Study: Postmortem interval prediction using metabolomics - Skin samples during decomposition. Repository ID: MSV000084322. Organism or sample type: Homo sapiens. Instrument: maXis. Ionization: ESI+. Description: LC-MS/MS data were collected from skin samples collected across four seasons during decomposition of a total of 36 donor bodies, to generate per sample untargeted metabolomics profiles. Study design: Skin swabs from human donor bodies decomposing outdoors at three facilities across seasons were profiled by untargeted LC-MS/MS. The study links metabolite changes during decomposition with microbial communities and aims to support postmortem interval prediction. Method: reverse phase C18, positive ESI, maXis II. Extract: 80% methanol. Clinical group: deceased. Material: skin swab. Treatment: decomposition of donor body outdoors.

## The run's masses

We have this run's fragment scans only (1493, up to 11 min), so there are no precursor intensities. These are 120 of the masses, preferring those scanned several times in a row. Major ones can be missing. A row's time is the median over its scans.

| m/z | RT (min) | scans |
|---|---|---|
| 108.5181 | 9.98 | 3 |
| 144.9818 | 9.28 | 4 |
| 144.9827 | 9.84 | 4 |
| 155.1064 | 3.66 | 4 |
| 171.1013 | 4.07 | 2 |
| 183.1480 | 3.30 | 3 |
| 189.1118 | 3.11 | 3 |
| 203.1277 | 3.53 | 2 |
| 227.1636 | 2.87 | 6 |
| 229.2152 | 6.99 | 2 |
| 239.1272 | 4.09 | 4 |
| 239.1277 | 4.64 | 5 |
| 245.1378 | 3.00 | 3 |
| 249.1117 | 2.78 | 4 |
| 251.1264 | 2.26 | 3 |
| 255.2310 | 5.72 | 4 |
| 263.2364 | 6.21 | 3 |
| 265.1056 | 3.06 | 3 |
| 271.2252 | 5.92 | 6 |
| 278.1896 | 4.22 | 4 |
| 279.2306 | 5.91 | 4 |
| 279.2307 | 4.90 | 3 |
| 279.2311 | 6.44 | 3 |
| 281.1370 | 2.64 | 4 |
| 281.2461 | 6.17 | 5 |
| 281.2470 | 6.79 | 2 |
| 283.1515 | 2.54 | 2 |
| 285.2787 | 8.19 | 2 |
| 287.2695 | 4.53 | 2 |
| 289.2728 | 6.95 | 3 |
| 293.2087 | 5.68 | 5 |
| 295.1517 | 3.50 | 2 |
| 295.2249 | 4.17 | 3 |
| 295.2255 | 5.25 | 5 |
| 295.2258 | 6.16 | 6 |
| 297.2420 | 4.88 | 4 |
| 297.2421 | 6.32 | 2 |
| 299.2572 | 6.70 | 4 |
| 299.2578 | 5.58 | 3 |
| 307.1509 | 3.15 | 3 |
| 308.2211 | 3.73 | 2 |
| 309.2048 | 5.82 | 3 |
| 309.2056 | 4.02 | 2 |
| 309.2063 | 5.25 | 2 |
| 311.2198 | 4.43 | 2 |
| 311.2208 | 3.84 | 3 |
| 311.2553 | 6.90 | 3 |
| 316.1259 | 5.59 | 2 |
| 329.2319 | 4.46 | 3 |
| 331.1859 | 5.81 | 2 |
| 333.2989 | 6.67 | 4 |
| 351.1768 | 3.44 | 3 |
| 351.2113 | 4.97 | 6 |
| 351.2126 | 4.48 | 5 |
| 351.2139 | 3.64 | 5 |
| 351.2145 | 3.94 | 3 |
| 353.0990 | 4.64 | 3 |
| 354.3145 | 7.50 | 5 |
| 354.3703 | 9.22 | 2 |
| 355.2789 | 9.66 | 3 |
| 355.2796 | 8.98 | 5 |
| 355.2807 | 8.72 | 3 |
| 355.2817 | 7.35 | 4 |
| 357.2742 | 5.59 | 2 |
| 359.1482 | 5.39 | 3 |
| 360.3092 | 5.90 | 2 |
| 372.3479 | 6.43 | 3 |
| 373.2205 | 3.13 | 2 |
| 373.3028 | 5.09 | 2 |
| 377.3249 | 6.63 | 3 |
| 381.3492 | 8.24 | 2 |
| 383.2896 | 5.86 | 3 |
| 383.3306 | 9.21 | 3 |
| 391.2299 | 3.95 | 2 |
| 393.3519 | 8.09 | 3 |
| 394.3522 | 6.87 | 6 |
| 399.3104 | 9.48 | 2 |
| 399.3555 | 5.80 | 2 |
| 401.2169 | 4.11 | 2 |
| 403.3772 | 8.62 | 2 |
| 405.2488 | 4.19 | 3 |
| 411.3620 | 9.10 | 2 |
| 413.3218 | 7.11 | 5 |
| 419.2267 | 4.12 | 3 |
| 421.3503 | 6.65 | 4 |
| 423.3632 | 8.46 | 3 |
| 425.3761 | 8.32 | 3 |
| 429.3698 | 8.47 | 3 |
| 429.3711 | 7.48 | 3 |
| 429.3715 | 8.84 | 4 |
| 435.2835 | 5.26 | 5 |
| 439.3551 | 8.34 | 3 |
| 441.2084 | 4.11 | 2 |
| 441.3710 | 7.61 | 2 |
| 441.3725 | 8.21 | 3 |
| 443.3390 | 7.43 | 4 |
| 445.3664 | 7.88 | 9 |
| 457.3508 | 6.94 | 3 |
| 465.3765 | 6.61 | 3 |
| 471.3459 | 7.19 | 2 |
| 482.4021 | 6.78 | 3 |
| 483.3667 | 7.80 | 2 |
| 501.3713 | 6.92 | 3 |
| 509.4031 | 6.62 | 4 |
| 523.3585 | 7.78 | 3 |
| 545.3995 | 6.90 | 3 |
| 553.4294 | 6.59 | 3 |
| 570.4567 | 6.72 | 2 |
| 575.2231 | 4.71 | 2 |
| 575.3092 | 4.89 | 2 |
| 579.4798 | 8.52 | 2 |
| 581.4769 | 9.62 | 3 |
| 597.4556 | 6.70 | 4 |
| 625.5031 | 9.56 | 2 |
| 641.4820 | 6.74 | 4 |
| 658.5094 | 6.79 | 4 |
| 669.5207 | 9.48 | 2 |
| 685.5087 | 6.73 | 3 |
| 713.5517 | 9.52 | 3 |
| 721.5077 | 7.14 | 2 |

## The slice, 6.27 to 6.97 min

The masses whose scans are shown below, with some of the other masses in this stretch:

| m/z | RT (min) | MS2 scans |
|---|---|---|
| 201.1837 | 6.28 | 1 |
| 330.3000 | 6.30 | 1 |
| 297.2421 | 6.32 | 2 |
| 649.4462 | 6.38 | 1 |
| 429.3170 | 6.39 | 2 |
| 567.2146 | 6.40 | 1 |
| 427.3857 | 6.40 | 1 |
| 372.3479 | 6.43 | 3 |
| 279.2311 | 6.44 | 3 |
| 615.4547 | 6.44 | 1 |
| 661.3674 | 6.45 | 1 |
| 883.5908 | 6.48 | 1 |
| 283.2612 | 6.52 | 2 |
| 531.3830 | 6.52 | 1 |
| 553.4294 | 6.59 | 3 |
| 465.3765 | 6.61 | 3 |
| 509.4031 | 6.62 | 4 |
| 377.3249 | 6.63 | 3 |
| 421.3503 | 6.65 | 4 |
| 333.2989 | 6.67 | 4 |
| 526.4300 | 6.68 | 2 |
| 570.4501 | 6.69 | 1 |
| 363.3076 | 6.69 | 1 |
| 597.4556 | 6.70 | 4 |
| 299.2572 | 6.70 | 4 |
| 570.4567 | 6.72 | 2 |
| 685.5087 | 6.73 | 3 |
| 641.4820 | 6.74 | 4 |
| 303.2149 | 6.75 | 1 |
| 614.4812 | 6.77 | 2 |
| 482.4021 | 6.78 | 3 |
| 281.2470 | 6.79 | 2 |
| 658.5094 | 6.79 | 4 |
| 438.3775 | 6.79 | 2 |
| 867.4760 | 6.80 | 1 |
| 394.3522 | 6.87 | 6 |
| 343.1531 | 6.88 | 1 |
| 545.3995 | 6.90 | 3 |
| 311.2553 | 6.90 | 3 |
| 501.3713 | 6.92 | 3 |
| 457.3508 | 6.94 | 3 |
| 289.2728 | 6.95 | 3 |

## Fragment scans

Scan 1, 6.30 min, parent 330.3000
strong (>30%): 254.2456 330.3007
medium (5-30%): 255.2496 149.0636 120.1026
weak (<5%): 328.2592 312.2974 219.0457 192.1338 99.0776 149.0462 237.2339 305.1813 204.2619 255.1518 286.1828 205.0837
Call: Candidate ion formulas, none certain: C19H40NO3+ 0.24. By mass alone: 120.1026 C5H14NO2+.

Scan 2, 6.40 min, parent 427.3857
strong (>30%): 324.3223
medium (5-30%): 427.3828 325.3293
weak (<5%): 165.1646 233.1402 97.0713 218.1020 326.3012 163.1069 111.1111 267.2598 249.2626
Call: Tentative composition C25H51N2O3+. A better scan would help confirm this. Much of the strong signal is not assigned to this ion.

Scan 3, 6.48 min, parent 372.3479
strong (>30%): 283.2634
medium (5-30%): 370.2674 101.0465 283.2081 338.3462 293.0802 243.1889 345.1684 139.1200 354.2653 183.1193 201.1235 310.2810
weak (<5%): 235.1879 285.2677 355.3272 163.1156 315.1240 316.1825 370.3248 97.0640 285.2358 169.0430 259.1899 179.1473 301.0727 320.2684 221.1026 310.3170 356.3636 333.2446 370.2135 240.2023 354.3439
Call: Tentative composition C22H46NO3+.
Peaks: 97.0640 C6H9O+; 283.2634 C18H35O2+ loss of C4H11NO

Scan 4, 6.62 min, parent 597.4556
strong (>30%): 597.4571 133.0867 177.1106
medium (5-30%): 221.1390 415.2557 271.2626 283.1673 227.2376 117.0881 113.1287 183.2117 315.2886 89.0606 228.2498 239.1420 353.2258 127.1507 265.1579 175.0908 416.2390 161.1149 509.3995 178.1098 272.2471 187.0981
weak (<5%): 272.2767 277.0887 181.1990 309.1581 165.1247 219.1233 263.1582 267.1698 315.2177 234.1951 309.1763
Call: Tentative composition C31H65O10+.
Ranked candidates for C31H64O10 [M+H]+: CCCCCCCCCCCCCOCCOCCOCCOCCOCCOCCOCCOCCOCCO: 0.20; CC(C)CCCCCCCCCCOCCOCCOCCOCCOCCOCCOCCOCCOCCO: 0.05; CCCCCCCC(CCCCC)OCCOCCOCCOCCOCCOCCOCCOCCOCCO: 0.03; none of these: 0.72
Peaks: 89.0606 C4H9O2+; 133.0867 C6H13O3+; 177.1106 C8H17O4+; 183.2117 C13H27+; 187.0981 C9H15O4+; 219.1233 C10H19O5+; 221.1390 C10H21O5+; 227.2376 C15H31O+; 239.1420 C17H19O+; 265.1579 C19H21O+; 271.2626 C17H35O2+; 283.1673 C19H23O2+; 309.1581 C13H25O8+; 315.2177 C17H31O5+; 315.2886 C19H39O3+; 415.2557 C18H39O10+ loss of C13H26; 509.3995 C27H57O8+ loss of C4H8O2; 597.4571 precursor

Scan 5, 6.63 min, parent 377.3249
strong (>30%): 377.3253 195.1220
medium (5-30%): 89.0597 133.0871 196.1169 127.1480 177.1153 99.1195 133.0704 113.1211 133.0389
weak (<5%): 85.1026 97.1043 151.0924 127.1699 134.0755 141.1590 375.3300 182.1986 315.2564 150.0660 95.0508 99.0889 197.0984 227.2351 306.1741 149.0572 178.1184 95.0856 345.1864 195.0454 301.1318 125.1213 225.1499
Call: C21H45O5+; most likely C21H44O5 as [M+H]+. No structure assigned. A better scan would help confirm this.
Ranked candidates for C21H44O5 [M+H]+: 2-[2-[2-(2-tridecoxyethoxy)ethoxy]ethoxy]ethanol, CCCCCCCCCCCCCOCCOCCOCCOCCO: 0.31; 2-[2-[2-(2-tridecan-6-yloxyethoxy)ethoxy]ethoxy]ethanol, CCCCCCCC(CCCCC)OCCOCCOCCOCCO: 0.05; 2-[2-[2-(2-tridecan-7-yloxyethoxy)ethoxy]ethoxy]ethanol, CCCCCCC(CCCCCC)OCCOCCOCCOCCO: 0.05; 2-[2-[2-(2-tridecan-5-yloxyethoxy)ethoxy]ethoxy]ethanol, CCCCCCCCC(CCCC)OCCOCCOCCOCCO: 0.03; 1-[2-[2-[2-(2-pentoxyethoxy)ethoxy]ethoxy]ethoxy]octane, CCCCCCCCOCCOCCOCCOCCOCCCCC: 0.03; none of these: 0.53
Peaks: 85.1026 C6H13+; 127.1480 C9H19+; 195.1220 C8H19O5+ loss of C13H26; 377.3253 precursor

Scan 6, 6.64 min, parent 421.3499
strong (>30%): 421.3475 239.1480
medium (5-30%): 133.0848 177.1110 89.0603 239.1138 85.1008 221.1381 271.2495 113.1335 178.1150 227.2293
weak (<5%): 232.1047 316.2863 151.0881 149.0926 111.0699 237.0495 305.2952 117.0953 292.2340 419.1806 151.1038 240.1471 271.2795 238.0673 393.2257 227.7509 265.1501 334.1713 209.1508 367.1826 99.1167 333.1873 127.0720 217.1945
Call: C23H49O6+; most likely C23H48O6 as [M+H]+. No structure assigned. A better scan would help confirm this.
Peaks: 85.1008 C6H13+; 99.1167 C7H15+; 113.1335 C8H17+; 217.1945 C16H25+; 239.1480 C10H23O6+ loss of C13H26

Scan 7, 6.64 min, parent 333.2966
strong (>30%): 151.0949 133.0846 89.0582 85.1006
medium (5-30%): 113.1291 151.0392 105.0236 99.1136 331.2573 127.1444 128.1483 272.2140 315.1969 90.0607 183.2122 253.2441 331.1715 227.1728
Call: Candidate ion formulas, none certain: C19H41O4+ 0.20. By mass alone: 89.0582 C4H9O2+, 85.1006 C6H13+.

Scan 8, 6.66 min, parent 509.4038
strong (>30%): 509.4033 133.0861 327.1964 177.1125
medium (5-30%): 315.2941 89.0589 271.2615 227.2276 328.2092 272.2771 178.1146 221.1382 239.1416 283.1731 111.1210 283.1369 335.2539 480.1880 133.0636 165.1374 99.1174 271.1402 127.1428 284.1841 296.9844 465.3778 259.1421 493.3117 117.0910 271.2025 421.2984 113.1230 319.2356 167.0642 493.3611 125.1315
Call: Tentative composition C27H57O8+. A better scan would help confirm this.
Ranked candidates for C27H56O8 [M+H]+: CCCCCCCOCCOCCOCCOCCOCCOCCOCCOCCCCCC: 0.06; CCCCCCCCOCCOCCOCCOCCOCCOCCOCCOCCCCC: 0.04; CCCCCCCCCCCCCOCCOCCOCCOCCOCCOCCOCCO: 0.03; CCCCCCCCC(CCCC)OCCOCCOCCOCCOCCOCCOCCO: 0.03; CCCCCCCC(CCCCC)OCCOCCOCCOCCOCCOCCOCCO: 0.03; none of these: 0.81
Peaks: 99.1174 C7H15+; 117.0910 C6H13O2+; 125.1315 C9H17+; 133.0636 C9H9O+; 271.1402 C10H23O8+; 271.2615 C17H35O2+; 283.1369 C11H23O8+; 283.1731 C12H27O7+; 465.3778 C25H53O7+ loss of C2H4O; 509.4033 precursor

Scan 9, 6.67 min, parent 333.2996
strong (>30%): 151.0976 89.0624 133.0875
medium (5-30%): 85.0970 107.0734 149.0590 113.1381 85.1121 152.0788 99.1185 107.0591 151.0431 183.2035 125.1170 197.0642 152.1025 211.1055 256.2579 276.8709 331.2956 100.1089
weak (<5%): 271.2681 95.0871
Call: Tentative composition C19H41O4+. A better scan would help confirm this.

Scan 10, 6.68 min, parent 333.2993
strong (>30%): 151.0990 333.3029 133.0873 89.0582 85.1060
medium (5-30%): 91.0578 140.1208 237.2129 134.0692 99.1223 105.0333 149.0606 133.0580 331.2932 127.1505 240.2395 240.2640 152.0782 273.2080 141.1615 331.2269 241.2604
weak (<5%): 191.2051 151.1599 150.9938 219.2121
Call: C19H41O4+; most likely C19H40O4 as [M+H]+. No structure assigned.

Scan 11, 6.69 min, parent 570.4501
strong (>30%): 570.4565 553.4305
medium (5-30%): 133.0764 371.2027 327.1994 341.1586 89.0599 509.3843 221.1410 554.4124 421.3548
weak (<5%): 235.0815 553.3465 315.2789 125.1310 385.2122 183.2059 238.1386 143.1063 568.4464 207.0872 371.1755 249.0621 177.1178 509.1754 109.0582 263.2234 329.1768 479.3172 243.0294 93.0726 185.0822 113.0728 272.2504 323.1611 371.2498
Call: C29H64NO9+; most likely C29H60O9 as [M+NH4]+. No structure assigned. A better scan would help confirm this.
Ranked candidates for C29H60O9 [M+NH4]+: CCCCCCCCCCCCCOCCOCCOCCOCCOCCOCCOCCOCCO: 0.27; CC(C)CCCCCCCCCCOCCOCCOCCOCCOCCOCCOCCOCCO: 0.06; none of these: 0.67
Peaks: 89.0599 C4H9O2+; 125.1310 C9H17+; 143.1063 C8H15O2+; 185.0822 C9H13O4+; 207.0872 C8H15O6+; 235.0815 C9H15O7+; 263.2234 C14H31O4+; 327.1994 C14H31O8+; 421.3548 C23H49O6+ loss of C6H15NO3; 553.4305 C29H61O9+ loss of NH3; 570.4565 precursor

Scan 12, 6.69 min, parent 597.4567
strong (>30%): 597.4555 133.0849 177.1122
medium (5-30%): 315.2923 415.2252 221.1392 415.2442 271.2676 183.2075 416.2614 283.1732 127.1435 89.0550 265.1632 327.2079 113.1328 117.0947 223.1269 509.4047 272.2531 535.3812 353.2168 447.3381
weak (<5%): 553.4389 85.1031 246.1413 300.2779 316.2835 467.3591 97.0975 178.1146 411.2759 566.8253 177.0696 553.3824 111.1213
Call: Tentative composition C31H65O10+. Class: Organooxygen compounds.
Ranked candidates for C31H64O10 [M+H]+: CCCCCCCCCCCCCOCCOCCOCCOCCOCCOCCOCCOCCOCCO: 0.15; CCCCCCCC(CCCCC)OCCOCCOCCOCCOCCOCCOCCOCCOCCO: 0.06; COCCCCCCC(OC)C(CCCCCCCCOCCOCCOCCOCCOCCOCCO)OC: 0.05; CCCCCCCCCCCCCCCOC(O)COCCOCCOCCOCCOCCOCCOCCO: 0.04; CC(C)CCCCCCCCCCOCCOCCOCCOCCOCCOCCOCCOCCOCCO: 0.03; none of these: 0.67
Peaks: 113.1328 C8H17+; 133.0849 C6H13O3+; 177.0696 C14H9+; 177.1122 C8H17O4+; 221.1392 C10H21O5+; 265.1632 C12H25O6+; 283.1732 C12H27O7+; 315.2923 C19H39O3+; 353.2168 C16H33O8+; 467.3591 C24H51O8+ loss of C7H14O2; 509.4047 C27H57O8+ loss of C4H8O2; 535.3812 C28H55O9+; 597.4555 precursor

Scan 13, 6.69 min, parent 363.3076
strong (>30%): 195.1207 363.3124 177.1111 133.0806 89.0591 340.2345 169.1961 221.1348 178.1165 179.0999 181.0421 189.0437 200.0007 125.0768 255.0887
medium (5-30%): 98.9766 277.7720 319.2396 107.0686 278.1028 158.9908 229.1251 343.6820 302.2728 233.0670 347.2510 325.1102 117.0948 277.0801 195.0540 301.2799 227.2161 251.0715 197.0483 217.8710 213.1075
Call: Tentatively 3,6,9,12-Tetraoxatetracosan-1-ol, CCCCCCCCCCCCOCCOCCOCCOCCO or a related isomer (C20H42O5, [M+H]+). Much of the strong signal is not assigned to this ion.

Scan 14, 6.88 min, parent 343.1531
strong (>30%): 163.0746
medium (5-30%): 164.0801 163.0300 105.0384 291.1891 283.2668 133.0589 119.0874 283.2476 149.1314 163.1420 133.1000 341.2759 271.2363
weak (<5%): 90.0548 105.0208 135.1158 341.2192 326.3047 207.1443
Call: [M+H]+ of C20H22O5; best candidate, uncertain: Di(propylene glycol) dibenzoate, CC(COCC(C)OC(=O)c1ccccc1)OC(=O)c1ccccc1. A better scan would help confirm this.
Ranked candidates for C20H22O5 [M+H]+: Di(propylene glycol) dibenzoate, CC(COCC(C)OC(=O)c1ccccc1)OC(=O)c1ccccc1: 0.56; 2-(2-benzoyloxypropoxy)propyl benzoate, CC(COC(=O)c1ccccc1)OCC(C)OC(=O)c1ccccc1: 0.03; none of these: 0.41
Peaks: 133.1000 C10H13+; 149.1314 C11H17+ loss of C9H6O5; 163.0746 C10H11O2+ loss of C10H12O3

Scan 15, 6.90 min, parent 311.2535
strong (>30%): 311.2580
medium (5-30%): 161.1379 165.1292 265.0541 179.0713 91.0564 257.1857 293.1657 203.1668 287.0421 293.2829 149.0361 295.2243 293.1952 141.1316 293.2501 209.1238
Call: Tentative composition C19H35O3+. A better scan would help confirm this.

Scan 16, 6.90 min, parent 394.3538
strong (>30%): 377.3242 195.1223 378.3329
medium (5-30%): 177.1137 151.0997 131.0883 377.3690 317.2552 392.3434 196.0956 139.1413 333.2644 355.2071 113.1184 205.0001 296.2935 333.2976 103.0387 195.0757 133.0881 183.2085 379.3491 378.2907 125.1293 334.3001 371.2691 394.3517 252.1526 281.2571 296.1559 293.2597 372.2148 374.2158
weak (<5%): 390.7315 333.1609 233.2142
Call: C21H48NO5+; most likely C21H44O5 as [M+NH4]+. No structure assigned. A better scan would help confirm this.
Ranked candidates for C21H44O5 [M+NH4]+: 2-[2-[2-(2-tridecoxyethoxy)ethoxy]ethoxy]ethanol, CCCCCCCCCCCCCOCCOCCOCCOCCO: 0.21; 2-[2-[2-[2-(11-methyldodecoxy)ethoxy]ethoxy]ethoxy]ethanol, CC(C)CCCCCCCCCCOCCOCCOCCOCCO: 0.09; CCCCCCCCCC(C)CCOCCOCCOCCOCCO (in silico): 0.03; none of these: 0.67
Peaks: 103.0387 C4H7O3+; 195.1223 C8H19O5+ loss of C13H29N; 296.2935 C19H38NO+; 333.2976 C19H41O4+ loss of C2H7NO; 377.3242 C21H45O5+ loss of NH3; 394.3517 precursor

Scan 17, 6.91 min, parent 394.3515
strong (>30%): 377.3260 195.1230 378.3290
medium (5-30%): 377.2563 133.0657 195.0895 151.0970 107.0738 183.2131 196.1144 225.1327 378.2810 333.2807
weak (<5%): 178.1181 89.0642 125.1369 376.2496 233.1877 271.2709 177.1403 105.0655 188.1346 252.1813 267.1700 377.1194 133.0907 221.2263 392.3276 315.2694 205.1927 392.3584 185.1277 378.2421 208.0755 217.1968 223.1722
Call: C21H48NO5+; most likely C21H44O5 as [M+NH4]+. No structure assigned. A better scan would help confirm this.
Ranked candidates for C21H44O5 [M+NH4]+: 2-[2-[2-(2-tridecoxyethoxy)ethoxy]ethoxy]ethanol, CCCCCCCCCCCCCOCCOCCOCCOCCO: 0.19; 2-[2-[2-[2-(11-methyldodecoxy)ethoxy]ethoxy]ethoxy]ethanol, CC(C)CCCCCCCCCCOCCOCCOCCOCCO: 0.08; CCCCCCCCCC(C)CCOCCOCCOCCOCCO (in silico): 0.03; none of these: 0.70
Peaks: 151.0970 C6H15O4+; 195.1230 C8H19O5+ loss of C13H29N; 377.3260 C21H45O5+ loss of NH3

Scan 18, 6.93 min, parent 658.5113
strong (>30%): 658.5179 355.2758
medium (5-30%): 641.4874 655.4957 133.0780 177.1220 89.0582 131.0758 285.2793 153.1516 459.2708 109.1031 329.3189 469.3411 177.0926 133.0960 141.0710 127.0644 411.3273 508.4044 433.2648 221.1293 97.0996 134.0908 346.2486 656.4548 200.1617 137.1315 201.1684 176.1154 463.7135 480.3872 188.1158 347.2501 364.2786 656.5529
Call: Tentative composition C33H72NO11+. A better scan would help confirm this.

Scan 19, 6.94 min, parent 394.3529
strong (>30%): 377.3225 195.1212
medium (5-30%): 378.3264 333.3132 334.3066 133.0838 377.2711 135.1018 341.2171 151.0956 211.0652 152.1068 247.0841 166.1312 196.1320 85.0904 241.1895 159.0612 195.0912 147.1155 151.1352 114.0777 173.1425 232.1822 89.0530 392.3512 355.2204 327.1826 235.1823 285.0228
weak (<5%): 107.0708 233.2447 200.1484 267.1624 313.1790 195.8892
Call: C21H48NO5+; most likely C21H44O5 as [M+NH4]+. No structure assigned. A better scan would help confirm this.
Ranked candidates for C21H44O5 [M+NH4]+: 2-[2-[2-(2-tridecoxyethoxy)ethoxy]ethoxy]ethanol, CCCCCCCCCCCCCOCCOCCOCCOCCO: 0.21; 2-[2-[2-[2-(11-methyldodecoxy)ethoxy]ethoxy]ethoxy]ethanol, CC(C)CCCCCCCCCCOCCOCCOCCOCCO: 0.09; CCCCCCCCCC(C)CCOCCOCCOCCOCCO (in silico): 0.03; none of these: 0.67
Peaks: 107.0708 C4H11O3+; 135.1018 C6H15O3+; 147.1155 C11H15+; 151.0956 C6H15O4+; 152.1068 C9H14NO+; 195.1212 C8H19O5+ loss of C13H29N; 377.3225 C21H45O5+ loss of NH3

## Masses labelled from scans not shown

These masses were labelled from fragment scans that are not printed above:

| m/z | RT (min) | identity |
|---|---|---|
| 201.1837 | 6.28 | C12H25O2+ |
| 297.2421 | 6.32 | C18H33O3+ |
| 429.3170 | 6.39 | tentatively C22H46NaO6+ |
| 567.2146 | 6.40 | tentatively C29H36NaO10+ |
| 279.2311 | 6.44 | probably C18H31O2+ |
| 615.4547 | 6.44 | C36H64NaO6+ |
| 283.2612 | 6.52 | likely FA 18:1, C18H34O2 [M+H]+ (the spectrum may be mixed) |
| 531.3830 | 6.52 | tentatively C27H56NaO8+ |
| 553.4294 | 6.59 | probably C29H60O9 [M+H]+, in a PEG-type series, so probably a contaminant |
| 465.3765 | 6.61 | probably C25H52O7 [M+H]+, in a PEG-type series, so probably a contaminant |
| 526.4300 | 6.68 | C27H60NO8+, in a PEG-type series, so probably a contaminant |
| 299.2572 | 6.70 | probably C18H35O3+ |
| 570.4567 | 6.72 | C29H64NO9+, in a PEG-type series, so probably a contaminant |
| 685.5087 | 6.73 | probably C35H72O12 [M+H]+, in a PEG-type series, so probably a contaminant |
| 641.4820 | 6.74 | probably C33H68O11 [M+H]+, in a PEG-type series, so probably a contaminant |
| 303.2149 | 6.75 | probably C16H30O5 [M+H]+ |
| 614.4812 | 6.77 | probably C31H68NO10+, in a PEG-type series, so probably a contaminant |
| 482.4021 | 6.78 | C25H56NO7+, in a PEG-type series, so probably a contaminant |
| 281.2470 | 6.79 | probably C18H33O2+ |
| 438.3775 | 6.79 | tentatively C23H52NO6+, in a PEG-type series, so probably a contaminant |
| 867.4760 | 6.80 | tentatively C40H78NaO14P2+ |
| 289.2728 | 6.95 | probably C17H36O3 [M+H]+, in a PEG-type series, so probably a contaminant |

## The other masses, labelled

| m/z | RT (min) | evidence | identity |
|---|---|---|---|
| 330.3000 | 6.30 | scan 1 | no label |
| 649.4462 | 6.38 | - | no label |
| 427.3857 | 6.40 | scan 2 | tentatively C25H51N2O3+ (the spectrum may be mixed) |
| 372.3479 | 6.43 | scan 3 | tentatively C22H46NO3+ |
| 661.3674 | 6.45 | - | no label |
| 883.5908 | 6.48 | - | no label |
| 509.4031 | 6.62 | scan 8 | tentatively C27H57O8+, in a PEG-type series, so probably a contaminant |
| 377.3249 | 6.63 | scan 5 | probably C21H44O5 [M+H]+, in a PEG-type series, so probably a contaminant |
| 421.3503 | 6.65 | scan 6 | probably C23H48O6 [M+H]+, in a PEG-type series, so probably a contaminant |
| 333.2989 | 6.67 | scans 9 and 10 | probably C19H40O4 [M+H]+, in a PEG-type series, so probably a contaminant |
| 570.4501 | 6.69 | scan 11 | probably C29H60O9 [M+NH4]+ |
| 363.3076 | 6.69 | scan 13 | tentatively 3,6,9,12-Tetraoxatetracosan-1-ol or an isomer, C20H42O5 [M+H]+ (the spectrum may be mixed), usually a lab contaminant |
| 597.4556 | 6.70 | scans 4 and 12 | tentatively C31H65O10+, in a PEG-type series, so probably a contaminant |
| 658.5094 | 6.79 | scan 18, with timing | probably [M+NH4]+ of the molecule that gives 641.4820 (C33H68O11), in a PEG-type series, so probably a contaminant |
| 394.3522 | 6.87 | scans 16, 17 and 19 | probably C21H44O5 [M+NH4]+, in a PEG-type series, so probably a contaminant |
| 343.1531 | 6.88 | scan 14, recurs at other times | tentatively Di(propylene glycol) dibenzoate, C20H22O5 [M+H]+, usually a lab contaminant (perhaps background, or a peak's tail) |
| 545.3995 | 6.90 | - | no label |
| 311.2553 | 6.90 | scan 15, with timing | tentatively C19H35O3+, though it may just be [M+Na]+ of the molecule that gives 289.2728 (C17H36O3) |
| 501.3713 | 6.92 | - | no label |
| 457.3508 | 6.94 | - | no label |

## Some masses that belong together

- At 6.74 min, 2 masses probably come from one molecule, C33H68O11, in a PEG-type series, so probably a contaminant: 641.4820 [M+H]+ and 658.5094 [M+NH4]+.